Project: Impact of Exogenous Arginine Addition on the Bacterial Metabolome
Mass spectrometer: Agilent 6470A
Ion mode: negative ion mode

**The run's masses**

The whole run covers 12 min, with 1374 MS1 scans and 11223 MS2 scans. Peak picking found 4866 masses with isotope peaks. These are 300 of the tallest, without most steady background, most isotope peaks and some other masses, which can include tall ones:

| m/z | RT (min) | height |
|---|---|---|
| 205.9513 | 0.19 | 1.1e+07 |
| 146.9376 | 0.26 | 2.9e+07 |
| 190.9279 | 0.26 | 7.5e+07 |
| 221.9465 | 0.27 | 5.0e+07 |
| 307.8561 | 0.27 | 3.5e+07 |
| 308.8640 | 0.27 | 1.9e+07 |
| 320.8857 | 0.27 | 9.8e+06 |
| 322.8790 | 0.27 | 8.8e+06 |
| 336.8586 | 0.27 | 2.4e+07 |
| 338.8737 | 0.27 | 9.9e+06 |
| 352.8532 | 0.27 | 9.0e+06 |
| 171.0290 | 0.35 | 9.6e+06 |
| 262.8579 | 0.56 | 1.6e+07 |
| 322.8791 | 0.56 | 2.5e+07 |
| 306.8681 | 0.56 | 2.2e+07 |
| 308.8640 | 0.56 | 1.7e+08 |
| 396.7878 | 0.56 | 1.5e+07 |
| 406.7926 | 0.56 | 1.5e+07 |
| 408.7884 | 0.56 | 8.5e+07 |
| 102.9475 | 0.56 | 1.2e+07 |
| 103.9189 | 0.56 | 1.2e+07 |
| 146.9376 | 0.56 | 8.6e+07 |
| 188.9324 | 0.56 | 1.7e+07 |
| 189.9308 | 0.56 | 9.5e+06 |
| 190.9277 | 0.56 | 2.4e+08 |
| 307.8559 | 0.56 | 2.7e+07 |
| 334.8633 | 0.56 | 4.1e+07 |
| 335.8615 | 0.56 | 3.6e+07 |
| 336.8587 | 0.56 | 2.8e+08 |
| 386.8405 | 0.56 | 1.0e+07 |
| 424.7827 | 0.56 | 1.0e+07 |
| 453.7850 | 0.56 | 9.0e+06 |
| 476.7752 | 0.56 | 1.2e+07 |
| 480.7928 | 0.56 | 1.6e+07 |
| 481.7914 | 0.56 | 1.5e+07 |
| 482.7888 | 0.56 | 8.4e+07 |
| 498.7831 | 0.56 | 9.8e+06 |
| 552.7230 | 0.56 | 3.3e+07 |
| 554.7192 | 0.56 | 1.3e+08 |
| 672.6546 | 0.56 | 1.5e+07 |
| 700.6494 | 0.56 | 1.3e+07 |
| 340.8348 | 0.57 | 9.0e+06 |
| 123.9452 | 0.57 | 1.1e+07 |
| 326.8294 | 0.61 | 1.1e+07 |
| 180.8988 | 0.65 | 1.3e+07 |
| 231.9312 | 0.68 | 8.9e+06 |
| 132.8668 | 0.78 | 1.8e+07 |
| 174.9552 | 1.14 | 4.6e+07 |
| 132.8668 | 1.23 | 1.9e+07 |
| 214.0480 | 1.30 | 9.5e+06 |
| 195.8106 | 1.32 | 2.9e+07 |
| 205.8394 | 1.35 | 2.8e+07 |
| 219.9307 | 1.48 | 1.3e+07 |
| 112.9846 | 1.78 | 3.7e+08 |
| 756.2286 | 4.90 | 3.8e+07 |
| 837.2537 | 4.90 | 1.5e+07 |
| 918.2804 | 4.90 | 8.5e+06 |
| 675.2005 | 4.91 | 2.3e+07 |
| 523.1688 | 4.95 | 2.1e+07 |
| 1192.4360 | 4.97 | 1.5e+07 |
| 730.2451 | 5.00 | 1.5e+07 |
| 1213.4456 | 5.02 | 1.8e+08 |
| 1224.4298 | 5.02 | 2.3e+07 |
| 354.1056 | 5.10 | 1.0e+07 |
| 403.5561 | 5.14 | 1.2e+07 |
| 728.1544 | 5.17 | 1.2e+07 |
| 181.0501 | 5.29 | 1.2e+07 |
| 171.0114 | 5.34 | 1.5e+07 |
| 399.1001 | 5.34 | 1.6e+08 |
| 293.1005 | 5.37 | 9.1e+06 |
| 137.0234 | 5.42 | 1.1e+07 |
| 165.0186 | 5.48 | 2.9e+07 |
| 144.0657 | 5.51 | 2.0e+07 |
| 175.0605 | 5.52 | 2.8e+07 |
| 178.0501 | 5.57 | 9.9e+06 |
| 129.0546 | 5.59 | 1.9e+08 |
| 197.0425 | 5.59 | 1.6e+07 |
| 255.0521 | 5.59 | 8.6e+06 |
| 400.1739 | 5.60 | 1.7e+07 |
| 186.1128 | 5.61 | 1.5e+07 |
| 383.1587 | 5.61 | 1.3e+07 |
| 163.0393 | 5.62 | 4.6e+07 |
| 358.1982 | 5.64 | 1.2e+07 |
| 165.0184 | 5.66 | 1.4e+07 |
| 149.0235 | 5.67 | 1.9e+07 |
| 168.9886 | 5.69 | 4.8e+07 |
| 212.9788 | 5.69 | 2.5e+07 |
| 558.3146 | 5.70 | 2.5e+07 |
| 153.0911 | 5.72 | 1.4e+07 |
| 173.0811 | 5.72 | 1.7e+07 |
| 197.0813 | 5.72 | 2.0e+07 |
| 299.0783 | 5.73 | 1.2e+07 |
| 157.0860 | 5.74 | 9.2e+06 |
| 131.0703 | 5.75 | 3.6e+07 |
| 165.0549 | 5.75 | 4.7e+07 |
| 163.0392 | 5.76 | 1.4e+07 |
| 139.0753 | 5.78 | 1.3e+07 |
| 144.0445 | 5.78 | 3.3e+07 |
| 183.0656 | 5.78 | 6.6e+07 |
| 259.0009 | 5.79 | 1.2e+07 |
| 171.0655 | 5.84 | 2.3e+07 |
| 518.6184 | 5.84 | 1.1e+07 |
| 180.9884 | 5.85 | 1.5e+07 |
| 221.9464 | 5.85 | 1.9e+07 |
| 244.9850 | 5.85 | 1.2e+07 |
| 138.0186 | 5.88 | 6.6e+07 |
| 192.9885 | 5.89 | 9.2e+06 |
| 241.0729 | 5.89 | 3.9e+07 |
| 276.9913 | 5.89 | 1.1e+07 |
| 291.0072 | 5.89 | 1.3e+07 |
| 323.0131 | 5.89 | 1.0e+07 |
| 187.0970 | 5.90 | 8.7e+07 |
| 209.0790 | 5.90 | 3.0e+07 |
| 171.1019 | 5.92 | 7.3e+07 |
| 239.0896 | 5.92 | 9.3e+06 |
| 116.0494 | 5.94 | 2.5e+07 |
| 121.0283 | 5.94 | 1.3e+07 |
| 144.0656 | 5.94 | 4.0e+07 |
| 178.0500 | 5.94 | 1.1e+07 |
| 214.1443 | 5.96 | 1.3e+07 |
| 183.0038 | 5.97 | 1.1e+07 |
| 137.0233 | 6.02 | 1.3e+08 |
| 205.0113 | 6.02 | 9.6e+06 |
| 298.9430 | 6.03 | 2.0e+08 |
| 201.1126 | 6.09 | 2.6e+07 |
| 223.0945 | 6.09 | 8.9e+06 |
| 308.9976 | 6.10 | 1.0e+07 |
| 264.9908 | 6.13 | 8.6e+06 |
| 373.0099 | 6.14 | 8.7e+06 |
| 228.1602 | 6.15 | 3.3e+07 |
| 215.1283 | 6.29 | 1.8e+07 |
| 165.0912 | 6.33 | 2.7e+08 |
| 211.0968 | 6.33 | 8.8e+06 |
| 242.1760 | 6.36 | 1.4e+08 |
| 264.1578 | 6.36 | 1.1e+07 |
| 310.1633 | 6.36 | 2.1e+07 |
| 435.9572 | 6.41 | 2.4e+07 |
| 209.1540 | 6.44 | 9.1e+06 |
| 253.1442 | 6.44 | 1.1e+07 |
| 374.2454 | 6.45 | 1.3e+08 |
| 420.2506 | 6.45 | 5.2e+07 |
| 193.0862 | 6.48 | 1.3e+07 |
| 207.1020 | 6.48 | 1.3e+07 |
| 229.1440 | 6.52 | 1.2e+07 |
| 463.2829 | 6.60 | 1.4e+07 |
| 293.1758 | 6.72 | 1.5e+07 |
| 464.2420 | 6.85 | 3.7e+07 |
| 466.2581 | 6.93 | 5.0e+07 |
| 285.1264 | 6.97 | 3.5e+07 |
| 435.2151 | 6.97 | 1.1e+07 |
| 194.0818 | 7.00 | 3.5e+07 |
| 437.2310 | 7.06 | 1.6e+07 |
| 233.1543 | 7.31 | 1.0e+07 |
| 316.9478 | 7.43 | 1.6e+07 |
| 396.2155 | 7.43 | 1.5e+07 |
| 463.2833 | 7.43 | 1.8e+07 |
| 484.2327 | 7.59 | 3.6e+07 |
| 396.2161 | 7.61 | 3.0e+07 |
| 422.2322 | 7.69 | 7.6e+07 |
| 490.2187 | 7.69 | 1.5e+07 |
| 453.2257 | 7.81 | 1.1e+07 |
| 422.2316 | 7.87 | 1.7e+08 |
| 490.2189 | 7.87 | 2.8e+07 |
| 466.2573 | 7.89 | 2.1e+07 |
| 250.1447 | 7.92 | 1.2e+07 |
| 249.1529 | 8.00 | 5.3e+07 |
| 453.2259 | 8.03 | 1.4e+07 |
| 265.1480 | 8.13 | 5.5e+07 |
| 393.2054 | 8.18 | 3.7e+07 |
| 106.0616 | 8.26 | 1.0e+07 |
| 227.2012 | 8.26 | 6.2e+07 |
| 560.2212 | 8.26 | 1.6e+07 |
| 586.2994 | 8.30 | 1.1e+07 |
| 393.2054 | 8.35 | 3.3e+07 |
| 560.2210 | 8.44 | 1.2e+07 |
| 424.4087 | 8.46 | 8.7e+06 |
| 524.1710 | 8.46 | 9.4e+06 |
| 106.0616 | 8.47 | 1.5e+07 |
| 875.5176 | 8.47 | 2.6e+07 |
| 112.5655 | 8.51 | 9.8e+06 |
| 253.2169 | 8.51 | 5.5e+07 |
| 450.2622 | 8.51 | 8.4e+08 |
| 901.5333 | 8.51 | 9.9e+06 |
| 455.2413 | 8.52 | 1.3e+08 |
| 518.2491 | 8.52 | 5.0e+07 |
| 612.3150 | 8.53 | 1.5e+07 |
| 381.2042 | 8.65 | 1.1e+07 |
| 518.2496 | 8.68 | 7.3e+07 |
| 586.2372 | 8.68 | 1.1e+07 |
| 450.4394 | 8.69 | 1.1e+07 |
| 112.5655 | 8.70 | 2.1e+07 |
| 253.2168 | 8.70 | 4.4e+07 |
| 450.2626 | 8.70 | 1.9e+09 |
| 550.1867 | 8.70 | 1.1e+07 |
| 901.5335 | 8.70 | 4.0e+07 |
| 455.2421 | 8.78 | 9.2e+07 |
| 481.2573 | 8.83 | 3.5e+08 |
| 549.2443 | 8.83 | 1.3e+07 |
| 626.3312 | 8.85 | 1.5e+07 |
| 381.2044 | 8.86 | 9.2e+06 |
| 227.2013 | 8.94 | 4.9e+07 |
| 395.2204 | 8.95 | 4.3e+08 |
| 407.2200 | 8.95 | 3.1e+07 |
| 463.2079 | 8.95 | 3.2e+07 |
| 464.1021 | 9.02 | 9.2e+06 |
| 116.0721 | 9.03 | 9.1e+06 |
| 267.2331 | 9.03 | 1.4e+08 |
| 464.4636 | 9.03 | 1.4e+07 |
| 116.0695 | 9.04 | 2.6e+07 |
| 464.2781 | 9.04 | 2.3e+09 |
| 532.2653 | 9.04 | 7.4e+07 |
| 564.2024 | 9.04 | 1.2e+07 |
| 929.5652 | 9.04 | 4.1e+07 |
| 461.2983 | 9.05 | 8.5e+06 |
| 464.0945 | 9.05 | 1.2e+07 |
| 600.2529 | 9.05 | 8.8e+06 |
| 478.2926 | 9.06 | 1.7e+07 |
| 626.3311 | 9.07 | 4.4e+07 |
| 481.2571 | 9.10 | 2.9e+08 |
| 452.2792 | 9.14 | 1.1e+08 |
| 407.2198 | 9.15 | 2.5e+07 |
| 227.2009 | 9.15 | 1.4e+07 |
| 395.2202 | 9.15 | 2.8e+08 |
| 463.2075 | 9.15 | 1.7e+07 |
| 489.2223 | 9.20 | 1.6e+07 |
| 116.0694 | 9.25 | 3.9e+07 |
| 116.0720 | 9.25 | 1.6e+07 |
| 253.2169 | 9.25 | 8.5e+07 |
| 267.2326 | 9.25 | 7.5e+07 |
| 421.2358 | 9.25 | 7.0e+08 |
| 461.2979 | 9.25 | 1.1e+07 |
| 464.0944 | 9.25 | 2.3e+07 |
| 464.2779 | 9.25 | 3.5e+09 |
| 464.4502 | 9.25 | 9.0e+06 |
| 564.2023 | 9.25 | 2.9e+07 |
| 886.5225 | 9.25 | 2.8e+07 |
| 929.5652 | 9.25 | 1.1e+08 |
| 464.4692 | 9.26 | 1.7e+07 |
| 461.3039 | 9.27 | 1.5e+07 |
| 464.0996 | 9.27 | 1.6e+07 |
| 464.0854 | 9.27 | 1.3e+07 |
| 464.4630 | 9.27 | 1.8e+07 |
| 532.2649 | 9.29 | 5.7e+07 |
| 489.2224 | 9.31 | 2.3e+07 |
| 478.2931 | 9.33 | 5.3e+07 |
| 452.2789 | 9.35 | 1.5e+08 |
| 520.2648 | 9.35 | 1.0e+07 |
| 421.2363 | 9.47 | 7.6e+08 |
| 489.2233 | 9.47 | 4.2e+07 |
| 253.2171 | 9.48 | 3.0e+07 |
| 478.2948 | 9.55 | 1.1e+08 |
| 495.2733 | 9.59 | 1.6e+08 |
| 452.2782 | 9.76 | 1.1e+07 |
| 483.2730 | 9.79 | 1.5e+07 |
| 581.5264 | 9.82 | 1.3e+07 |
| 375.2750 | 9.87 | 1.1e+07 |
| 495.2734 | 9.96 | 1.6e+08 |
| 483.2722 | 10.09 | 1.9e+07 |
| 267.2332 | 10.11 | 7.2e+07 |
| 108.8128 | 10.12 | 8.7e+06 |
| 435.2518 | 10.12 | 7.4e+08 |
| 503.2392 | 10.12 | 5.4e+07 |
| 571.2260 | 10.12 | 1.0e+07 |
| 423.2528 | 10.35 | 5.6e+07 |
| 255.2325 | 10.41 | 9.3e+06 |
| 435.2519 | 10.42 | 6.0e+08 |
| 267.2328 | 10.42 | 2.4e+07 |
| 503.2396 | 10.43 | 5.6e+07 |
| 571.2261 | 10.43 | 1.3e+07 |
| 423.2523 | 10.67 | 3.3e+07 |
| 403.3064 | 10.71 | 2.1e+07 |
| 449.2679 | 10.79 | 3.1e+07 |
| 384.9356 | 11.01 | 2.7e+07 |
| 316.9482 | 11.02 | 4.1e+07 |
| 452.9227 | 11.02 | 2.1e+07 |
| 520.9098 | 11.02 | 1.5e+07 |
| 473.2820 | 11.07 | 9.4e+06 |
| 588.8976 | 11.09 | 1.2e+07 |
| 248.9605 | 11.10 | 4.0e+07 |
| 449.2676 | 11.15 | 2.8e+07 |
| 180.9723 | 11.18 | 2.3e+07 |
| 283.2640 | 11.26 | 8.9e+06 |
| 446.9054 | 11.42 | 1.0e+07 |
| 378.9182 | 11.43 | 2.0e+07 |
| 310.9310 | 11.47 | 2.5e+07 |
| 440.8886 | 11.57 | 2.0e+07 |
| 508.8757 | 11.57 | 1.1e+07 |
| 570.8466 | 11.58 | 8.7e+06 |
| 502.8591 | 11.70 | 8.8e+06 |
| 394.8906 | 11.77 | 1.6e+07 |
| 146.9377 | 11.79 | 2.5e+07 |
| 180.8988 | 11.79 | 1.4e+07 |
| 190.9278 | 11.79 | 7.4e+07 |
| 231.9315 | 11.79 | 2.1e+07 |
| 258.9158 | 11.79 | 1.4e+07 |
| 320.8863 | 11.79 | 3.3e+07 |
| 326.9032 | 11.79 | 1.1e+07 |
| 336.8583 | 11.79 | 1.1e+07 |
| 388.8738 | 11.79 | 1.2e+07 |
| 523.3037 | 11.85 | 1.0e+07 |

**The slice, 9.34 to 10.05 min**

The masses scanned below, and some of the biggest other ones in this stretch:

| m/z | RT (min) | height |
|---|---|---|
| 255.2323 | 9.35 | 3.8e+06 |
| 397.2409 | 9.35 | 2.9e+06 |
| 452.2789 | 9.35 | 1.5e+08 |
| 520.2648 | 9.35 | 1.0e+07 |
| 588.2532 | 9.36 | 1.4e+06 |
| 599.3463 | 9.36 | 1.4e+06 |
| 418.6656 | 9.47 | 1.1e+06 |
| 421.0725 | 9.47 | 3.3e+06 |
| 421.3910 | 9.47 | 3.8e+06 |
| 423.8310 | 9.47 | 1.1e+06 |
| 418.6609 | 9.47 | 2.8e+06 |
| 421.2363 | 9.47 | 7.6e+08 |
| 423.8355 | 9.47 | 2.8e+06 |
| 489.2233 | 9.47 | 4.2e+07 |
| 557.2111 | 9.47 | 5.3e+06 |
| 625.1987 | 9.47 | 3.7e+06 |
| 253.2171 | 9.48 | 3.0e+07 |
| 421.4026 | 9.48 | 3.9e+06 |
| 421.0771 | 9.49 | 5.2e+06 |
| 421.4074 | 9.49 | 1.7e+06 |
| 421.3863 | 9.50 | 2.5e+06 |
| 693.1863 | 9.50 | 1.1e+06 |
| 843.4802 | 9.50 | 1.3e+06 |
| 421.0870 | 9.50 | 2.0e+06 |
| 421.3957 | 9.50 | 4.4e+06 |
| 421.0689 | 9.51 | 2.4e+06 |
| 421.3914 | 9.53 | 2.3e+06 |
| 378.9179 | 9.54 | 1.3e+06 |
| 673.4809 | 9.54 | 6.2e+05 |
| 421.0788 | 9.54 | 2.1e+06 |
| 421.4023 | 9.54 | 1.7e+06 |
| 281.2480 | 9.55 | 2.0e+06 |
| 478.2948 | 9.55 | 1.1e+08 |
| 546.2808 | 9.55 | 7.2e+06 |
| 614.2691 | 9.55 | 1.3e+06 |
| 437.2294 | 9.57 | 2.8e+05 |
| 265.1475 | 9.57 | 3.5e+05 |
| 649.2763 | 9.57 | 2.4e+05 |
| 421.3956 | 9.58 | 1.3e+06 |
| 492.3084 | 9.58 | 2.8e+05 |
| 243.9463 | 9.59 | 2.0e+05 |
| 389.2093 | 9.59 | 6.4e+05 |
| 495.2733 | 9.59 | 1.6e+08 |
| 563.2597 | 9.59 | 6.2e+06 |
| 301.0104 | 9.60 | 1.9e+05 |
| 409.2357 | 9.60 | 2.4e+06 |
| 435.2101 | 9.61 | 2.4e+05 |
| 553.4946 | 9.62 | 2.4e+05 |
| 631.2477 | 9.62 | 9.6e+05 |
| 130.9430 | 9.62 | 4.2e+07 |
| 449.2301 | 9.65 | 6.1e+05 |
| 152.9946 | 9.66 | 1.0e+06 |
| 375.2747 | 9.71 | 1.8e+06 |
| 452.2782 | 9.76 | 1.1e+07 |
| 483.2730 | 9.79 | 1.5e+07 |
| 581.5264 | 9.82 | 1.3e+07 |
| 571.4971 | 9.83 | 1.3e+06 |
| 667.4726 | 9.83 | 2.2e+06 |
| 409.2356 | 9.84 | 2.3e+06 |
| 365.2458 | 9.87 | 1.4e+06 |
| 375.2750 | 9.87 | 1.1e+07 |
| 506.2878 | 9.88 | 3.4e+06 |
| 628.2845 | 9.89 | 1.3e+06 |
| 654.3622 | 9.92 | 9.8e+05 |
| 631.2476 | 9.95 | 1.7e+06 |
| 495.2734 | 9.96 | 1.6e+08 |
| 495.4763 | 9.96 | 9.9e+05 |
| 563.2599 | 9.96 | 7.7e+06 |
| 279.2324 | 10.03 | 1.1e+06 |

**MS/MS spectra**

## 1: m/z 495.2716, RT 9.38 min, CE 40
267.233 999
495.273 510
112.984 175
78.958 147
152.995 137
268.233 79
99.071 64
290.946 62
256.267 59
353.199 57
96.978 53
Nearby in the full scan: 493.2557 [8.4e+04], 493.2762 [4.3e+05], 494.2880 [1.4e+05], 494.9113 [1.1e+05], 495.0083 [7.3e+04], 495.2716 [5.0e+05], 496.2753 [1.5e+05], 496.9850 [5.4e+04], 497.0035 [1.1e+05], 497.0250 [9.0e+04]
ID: Probably LPG 17:1, C23H45O9P, as [M-H]-. (p = 0.86).
Peaks: m/z 78.958 O3P- | m/z 152.995 C3H6O5P- | m/z 267.233 C17H31O2- | m/z 495.273 C23H44O9P- precursor

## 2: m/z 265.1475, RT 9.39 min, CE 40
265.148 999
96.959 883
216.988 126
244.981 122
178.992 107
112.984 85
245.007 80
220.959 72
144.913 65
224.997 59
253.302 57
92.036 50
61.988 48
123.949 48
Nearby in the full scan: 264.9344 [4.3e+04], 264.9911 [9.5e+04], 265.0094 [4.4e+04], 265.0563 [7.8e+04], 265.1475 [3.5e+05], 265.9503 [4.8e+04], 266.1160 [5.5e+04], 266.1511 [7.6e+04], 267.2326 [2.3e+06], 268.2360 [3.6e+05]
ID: Ion formula probably C12H25O4S-. (p = 0.70). Class: Organic sulfuric acids and derivatives. This scan alone may not settle the call.
Peaks: m/z 96.959 HO4S- | m/z 265.148 C12H25O4S- precursor
Structure candidates for C12H26O4S [M-H]-, most likely first: Dodecyl sulfate, CCCCCCCCCCCCOS(=O)(=O)O (15%) | something else (85%)

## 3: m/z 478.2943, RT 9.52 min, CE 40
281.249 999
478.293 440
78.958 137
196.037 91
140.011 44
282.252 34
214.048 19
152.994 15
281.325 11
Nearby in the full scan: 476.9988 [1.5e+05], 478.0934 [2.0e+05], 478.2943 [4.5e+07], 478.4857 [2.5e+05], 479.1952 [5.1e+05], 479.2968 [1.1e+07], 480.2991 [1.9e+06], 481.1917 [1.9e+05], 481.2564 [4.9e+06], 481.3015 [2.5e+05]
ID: [M-H]- of LPE 18:1, C23H46NO7P (rule-based lipid annotation).
Peaks: m/z 78.958 O3P- | m/z 140.011 C2H7NO4P- | m/z 281.249 C18H33O2- | m/z 478.293 C23H45NO7P- precursor

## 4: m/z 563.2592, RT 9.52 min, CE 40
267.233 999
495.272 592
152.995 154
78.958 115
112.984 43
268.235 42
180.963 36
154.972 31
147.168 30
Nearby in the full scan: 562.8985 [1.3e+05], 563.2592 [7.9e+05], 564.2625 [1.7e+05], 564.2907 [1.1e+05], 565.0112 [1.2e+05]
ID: Appears at about the same time as scan 1, and together they fit one molecule, C23H45O9P, as [M-H]- there and [M-H+HCOONa]- here. Probably LPG 17:1, C23H45O9P, as [M-H+HCOONa]-. This ion alone may not settle the call. (p = 0.83).
Peaks: m/z 78.958 O3P- | m/z 112.984 C2H2NaO4- | m/z 267.233 C17H31O2-

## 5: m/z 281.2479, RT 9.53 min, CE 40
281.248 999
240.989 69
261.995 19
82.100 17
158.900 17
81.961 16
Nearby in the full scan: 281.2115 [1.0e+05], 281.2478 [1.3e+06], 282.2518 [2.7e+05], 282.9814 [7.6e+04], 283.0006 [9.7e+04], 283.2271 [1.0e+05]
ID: Comes out with scan 3, which has this ion among its fragments, so it may be a piece formed before the scan. Without that clue: Composition C18H33O2-; not identified further. This scan alone may not settle the call.

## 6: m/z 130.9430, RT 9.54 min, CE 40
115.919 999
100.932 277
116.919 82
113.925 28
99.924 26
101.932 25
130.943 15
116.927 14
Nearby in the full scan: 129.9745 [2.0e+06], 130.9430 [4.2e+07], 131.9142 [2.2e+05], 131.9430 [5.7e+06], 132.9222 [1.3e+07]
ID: Reads as inorganic or metal-containing ion. (p = 0.80)

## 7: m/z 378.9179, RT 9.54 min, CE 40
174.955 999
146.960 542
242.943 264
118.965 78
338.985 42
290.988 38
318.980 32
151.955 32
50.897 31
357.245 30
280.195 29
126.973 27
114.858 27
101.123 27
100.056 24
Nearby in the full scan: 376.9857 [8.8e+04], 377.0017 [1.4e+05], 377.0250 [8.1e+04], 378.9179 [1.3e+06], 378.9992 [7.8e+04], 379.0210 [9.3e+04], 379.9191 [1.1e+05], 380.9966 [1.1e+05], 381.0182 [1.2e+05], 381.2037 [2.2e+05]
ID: Reads as inorganic or metal-containing ion. (p = 0.80)

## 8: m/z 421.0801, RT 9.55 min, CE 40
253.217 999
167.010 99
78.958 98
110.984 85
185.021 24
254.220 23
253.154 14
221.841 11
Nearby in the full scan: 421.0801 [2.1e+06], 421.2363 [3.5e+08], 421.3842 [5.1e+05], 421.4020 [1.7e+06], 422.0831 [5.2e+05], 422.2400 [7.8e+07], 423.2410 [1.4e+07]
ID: Reads as multiply charged ion. This ion alone may not settle the call. (p = 0.90) The spectrum may be mixed.

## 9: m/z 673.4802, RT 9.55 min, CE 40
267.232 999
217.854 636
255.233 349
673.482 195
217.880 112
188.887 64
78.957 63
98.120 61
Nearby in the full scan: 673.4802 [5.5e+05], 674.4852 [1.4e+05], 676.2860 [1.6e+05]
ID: Likely formula C37H71O8P ([M-H]-, ion C37H70O8P-). (p = 0.93).
Peaks: m/z 78.957 O3P- | m/z 255.233 C16H31O2- | m/z 267.232 C17H31O2- | m/z 673.482 C37H70O8P- precursor
Structure candidates for C37H71O8P [M-H]-, most likely first: CCCCCCCC=CCCCCCCCC(=O)OC(COC(=O)CCCCCCCCCCCCCCC)COP(=O)(O)OC (16%) | something else (84%)

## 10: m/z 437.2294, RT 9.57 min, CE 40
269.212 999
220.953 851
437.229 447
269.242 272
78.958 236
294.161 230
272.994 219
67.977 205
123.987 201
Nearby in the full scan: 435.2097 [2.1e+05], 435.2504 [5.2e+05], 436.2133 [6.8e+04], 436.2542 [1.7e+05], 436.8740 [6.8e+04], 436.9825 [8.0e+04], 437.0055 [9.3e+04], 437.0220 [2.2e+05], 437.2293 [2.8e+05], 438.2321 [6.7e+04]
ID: Ion formula probably C20H38O8P-. This scan alone may not settle the call. The spectrum may be mixed.

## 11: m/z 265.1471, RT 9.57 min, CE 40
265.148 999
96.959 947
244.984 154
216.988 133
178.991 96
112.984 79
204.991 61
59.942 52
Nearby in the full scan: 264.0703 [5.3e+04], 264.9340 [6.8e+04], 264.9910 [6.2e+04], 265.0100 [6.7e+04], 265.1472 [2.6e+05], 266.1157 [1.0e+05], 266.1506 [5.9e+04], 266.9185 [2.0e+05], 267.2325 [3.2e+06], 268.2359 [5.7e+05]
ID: [M-H]- of C12H26O4S; probably Dodecyl sulfate, CCCCCCCCCCCCOS(=O)(=O)O or a near isomer. (p = 0.89).
Peaks: m/z 96.959 HO4S- | m/z 265.148 C12H25O4S- precursor

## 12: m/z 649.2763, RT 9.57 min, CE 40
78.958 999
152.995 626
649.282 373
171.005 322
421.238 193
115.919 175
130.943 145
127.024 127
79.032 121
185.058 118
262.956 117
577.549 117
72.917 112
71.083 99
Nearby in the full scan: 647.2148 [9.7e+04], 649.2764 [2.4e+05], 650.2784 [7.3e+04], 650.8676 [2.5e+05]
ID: Ranked ion formulas (unconfirmed): C26H51O14P2-, score 0.38; C33H47O9P2-, score 0.09. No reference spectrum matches.

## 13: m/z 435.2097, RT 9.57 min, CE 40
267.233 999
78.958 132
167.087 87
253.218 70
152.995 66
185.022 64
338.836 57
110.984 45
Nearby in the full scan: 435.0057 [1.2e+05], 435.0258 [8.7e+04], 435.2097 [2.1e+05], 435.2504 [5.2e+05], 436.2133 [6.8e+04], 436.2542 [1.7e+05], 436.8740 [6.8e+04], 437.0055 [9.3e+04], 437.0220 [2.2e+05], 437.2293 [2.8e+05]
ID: Ion formula probably C20H36O8P-. This ion alone may not settle the call. (p = 0.65) The spectrum may be mixed.
Peaks: m/z 78.958 O3P- | m/z 110.984 CH4O4P- | m/z 152.995 C3H6O5P- | m/z 167.087 C13H11- | m/z 253.218 C16H29O2- | m/z 267.233 C17H31O2-

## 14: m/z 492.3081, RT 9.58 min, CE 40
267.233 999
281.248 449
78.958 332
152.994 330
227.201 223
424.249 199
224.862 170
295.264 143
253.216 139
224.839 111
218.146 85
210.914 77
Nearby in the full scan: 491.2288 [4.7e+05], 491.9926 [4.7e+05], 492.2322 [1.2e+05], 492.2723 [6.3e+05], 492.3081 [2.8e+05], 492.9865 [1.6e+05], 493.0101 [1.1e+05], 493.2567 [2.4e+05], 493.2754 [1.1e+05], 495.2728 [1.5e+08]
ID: A weak lead: LPE 19:1, C24H48NO7P, [M-H]-. (p = 0.62) The spectrum may be mixed.
Peaks: m/z 78.958 O3P- | m/z 152.994 C3H6O5P- | m/z 227.201 C14H27O2- | m/z 253.216 C16H29O2- | m/z 267.233 C17H31O2- | m/z 281.248 C18H33O2- | m/z 295.264 C19H35O2- | m/z 424.249 C19H39NO7P- (loss of C5H8)

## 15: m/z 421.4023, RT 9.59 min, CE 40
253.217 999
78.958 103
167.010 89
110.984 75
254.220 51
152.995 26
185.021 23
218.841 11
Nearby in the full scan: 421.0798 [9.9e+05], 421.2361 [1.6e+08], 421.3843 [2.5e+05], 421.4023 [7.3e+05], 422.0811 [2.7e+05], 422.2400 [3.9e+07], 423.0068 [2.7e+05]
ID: Likely formula C28H54O2 ([M-H]-, ion C28H53O2-). (p = 0.77) Class: Fatty Acyls. The spectrum may be mixed.
Peaks: m/z 253.217 C16H29O2-

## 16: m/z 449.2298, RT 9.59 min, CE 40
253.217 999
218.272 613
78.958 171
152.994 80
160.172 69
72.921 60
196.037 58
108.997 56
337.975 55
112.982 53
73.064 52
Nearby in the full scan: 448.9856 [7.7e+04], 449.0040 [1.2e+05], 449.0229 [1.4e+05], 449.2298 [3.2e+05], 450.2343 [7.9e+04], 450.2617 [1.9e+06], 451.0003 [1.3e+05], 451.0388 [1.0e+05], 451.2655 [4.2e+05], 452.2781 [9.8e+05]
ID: Composition C21H38O8P-; not identified further. (p = 0.94) Class: Glycerophospholipids. This scan alone may not settle the call. The spectrum may be mixed.
Peaks: m/z 73.064 C4H9O- | m/z 78.958 O3P- | m/z 152.994 C3H6O5P- | m/z 253.217 C16H29O2-

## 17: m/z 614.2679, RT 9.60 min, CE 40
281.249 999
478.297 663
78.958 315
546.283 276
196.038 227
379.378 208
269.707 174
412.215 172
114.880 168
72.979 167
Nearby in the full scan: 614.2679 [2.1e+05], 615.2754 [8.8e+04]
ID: Ion formula probably C27H46NNaO11P-. This ion alone may not settle the call.

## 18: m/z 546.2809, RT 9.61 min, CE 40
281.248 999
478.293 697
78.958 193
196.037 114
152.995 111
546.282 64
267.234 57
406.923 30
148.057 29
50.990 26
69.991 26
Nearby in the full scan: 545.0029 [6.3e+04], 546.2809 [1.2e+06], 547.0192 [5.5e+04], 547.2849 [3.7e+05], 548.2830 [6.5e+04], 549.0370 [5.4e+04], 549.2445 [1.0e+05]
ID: Elutes with scan 3, and the two masses fit one molecule, C23H46NO7P, as [M-H]- there and [M-H+HCOONa]- here. A weak lead: LPE 18:1, C23H46NO7P, [M-H+HCOONa]-. This ion alone may not settle the call. (p = 0.52).
Peaks: m/z 78.958 O3P- | m/z 267.234 C17H31O2- | m/z 281.248 C18H33O2- | m/z 546.282 C24H46NNaO9P- precursor

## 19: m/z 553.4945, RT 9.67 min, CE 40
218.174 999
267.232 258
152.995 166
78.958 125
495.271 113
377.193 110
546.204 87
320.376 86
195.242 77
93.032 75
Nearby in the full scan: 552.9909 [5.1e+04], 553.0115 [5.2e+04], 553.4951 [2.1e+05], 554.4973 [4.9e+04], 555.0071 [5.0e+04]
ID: Ranked ion formulas (unconfirmed): C33H65N2O4-, score 0.45. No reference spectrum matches.

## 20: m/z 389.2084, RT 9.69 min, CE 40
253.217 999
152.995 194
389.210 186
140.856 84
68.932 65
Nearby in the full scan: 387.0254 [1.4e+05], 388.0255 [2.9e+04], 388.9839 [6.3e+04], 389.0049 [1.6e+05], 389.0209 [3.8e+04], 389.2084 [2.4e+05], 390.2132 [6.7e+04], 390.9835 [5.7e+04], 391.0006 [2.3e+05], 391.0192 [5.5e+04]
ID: Ion formula probably C19H34O6P-. This ion alone may not settle the call. (p = 0.61) The spectrum may be mixed.
Peaks: m/z 152.995 C3H6O5P- | m/z 253.217 C16H29O2- | m/z 389.210 C19H34O6P- precursor

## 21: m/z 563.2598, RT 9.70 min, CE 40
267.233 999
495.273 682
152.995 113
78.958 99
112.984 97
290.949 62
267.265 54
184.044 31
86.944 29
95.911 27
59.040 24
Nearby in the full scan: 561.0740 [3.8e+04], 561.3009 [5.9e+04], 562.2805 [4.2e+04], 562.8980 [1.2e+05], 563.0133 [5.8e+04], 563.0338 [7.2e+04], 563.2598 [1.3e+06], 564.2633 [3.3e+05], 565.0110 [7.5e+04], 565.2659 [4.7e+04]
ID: This mass peaks at the same time as that of scan 1, and the two masses fit one molecule, C23H45O9P, as [M-H]- there and [M-H+HCOONa]- here. A weak lead: LPG 17:1, C23H45O9P, [M-H+HCOONa]-. This ion alone may not settle the call. (p = 0.59).
Peaks: m/z 78.958 O3P- | m/z 112.984 C2H2NaO4- | m/z 267.233 C17H31O2- | m/z 267.265 C18H35O-

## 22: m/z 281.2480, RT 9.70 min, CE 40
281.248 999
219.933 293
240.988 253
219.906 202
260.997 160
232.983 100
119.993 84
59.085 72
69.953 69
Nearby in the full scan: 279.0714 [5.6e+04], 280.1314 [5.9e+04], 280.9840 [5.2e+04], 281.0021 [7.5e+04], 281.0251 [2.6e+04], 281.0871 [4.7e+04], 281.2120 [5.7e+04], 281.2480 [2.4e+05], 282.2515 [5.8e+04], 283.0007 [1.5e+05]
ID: Elutes with scan 3, which has this ion among its fragments, so it may be a piece formed before the scan. Going by this scan only: Ion formula probably C18H33O2-. Possibly formed in the source. The spectrum may be mixed.

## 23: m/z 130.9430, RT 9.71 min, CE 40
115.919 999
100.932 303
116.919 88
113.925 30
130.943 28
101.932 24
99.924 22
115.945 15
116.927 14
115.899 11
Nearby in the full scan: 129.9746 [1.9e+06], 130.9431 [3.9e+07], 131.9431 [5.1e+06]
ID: Reads as inorganic or metal-containing ion. (p = 0.80)

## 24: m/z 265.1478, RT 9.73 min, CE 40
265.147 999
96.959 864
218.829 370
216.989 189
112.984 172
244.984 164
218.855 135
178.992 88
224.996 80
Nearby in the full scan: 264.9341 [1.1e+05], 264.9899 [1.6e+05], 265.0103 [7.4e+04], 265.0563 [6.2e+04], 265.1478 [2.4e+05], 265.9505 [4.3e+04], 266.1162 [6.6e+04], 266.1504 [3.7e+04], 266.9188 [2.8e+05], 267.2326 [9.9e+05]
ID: [M-H]- of C12H26O4S; probably Dodecyl sulfate, CCCCCCCCCCCCOS(=O)(=O)O or a near isomer. The spectrum may be mixed.

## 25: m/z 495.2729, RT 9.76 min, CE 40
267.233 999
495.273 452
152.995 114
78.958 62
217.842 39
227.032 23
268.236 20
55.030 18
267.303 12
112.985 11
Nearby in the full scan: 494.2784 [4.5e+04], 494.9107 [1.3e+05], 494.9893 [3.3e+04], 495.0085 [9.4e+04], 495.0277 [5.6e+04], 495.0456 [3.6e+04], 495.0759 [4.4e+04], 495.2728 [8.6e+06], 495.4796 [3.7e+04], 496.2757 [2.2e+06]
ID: lysophosphatidylglycerol; LPG 17:1; C23H45O9P; [M-H]-.
Peaks: m/z 78.958 O3P- | m/z 152.995 C3H6O5P- | m/z 267.233 C17H31O2- | m/z 495.273 C23H44O9P- precursor

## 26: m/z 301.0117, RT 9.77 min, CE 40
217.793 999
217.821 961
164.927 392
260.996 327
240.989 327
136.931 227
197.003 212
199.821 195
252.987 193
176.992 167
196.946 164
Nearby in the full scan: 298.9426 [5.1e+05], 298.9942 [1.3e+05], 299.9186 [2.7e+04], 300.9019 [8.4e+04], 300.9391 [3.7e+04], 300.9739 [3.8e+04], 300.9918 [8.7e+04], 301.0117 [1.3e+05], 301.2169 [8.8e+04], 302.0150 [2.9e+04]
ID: Reads as inorganic or metal-containing ion. (p = 0.65) The spectrum may be mixed.

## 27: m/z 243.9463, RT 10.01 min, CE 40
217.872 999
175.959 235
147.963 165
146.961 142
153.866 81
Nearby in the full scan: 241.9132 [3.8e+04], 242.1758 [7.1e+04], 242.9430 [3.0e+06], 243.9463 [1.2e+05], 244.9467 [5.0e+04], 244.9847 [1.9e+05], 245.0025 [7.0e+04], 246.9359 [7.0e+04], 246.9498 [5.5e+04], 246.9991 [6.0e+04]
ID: Reads as inorganic or metal-containing ion. (p = 0.65)

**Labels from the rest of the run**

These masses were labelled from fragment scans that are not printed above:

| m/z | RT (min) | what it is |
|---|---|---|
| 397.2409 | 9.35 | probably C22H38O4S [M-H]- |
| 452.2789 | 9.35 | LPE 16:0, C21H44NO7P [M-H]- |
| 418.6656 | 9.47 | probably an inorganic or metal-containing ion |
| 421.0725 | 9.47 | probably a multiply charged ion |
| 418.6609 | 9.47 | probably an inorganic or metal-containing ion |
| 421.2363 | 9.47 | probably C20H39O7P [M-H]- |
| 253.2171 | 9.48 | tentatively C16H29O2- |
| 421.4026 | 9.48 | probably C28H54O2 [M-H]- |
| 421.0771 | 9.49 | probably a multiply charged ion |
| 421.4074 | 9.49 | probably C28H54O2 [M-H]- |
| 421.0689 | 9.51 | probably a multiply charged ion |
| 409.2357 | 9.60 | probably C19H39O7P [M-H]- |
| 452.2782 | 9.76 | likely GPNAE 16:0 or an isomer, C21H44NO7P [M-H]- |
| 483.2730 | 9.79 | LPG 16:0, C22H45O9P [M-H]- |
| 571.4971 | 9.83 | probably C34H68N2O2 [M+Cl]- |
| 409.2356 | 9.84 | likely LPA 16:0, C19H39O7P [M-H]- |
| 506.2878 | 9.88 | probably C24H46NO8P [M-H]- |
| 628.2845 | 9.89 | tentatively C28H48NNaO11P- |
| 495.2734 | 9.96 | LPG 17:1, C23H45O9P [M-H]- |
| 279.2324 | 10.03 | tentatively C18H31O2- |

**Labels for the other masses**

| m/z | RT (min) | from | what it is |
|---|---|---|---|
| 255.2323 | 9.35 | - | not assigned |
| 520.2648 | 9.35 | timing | probably [M-H+HCOONa]- of the molecule that gives 452.2789 (LPE 16:0) |
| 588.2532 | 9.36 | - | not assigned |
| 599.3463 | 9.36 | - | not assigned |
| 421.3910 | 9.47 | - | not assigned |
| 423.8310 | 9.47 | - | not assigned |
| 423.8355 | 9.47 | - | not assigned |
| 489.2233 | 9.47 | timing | probably [M-H+HCOONa]- of the molecule that gives 421.2363 (C20H39O7P) |
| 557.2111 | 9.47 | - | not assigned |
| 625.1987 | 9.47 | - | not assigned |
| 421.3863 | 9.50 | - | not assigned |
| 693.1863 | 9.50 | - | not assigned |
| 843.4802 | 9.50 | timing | probably [2M-H]- of the molecule that gives 421.2363 (C20H39O7P) |
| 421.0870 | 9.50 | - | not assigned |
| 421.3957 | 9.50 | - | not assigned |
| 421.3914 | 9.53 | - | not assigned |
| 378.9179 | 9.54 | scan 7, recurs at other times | probably an inorganic or metal-containing ion (perhaps background, or a peak's tail) |
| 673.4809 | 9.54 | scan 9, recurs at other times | probably C37H71O8P [M-H]- (perhaps background, or a peak's tail) |
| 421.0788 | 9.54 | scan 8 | probably a multiply charged ion |
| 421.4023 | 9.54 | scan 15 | probably C28H54O2 [M-H]- (the spectrum may be mixed) |
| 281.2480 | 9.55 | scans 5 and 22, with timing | C18H33O2-, probably an in-source fragment of the molecule that gives 478.2948 (LPE 18:1) |
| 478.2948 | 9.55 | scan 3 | LPE 18:1, C23H46NO7P [M-H]- |
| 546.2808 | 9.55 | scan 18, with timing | probably [M-H+HCOONa]- of the molecule that gives 478.2948 (LPE 18:1) |
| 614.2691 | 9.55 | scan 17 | tentatively C27H46NNaO11P- |
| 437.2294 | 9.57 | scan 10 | tentatively C20H38O8P- (the spectrum may be mixed) |
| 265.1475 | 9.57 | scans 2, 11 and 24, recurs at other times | likely Dodecyl sulfate or an isomer, C12H26O4S [M-H]-, usually a lab contaminant (perhaps background, or a peak's tail) |
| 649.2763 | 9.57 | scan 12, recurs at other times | not assigned (perhaps background, or a peak's tail) |
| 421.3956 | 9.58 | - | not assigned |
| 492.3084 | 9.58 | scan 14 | tentatively LPE 19:1, C24H48NO7P [M-H]- (the spectrum may be mixed) |
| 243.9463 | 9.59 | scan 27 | probably an inorganic or metal-containing ion |
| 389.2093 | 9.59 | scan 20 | tentatively C19H34O6P- (the spectrum may be mixed) |
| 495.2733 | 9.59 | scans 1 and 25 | likely LPG 17:1, C23H45O9P [M-H]- |
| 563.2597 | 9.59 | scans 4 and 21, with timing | probably [M-H+HCOONa]- of the molecule that gives 495.2733 (likely LPG 17:1) |
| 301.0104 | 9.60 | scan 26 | probably an inorganic or metal-containing ion |
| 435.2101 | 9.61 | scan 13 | tentatively C20H36O8P- (the spectrum may be mixed) |
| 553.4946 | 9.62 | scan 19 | not assigned |
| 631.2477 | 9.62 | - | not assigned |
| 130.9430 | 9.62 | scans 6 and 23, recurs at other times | probably an inorganic or metal-containing ion (perhaps background, or a peak's tail) |
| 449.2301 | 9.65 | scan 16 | probably C21H38O8P- (the spectrum may be mixed) |
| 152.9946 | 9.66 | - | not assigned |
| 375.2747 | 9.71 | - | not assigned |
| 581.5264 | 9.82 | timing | probably [M+HCOO]- of the molecule that gives 571.4971 (C34H68N2O2) |
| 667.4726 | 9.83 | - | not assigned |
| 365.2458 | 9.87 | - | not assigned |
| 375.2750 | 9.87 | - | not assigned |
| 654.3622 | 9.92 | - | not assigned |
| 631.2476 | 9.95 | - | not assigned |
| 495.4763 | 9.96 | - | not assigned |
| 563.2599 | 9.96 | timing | probably [M-H+HCOONa]- of the molecule that gives 495.2734 (LPG 17:1) |

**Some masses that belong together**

- At 9.35 min, 2 masses probably come from one molecule, LPE 16:0 (C21H44NO7P): 452.2789 [M-H]- and 520.2648 [M-H+HCOONa]-.
- At 9.47 min, 3 masses probably come from one molecule, C20H39O7P: 421.2363 [M-H]-, 489.2233 [M-H+HCOONa]- and 843.4802 [2M-H]-.
- At 9.55 min, 3 masses probably come from one molecule, LPE 18:1 (C23H46NO7P): 478.2948 [M-H]-, 546.2808 [M-H+HCOONa]- and 281.2480 fragment.
- At 9.59 min, 2 masses probably come from one molecule, likely LPG 17:1 (C23H45O9P): 495.2733 [M-H]- and 563.2597 [M-H+HCOONa]-.
- At 9.83 min, 2 masses probably come from one molecule, C34H68N2O2: 571.4971 [M+Cl]- and 581.5264 [M+HCOO]-.
- At 9.96 min, 2 masses probably come from one molecule, LPG 17:1 (C23H45O9P): 495.2734 [M-H]- and 563.2599 [M-H+HCOONa]-.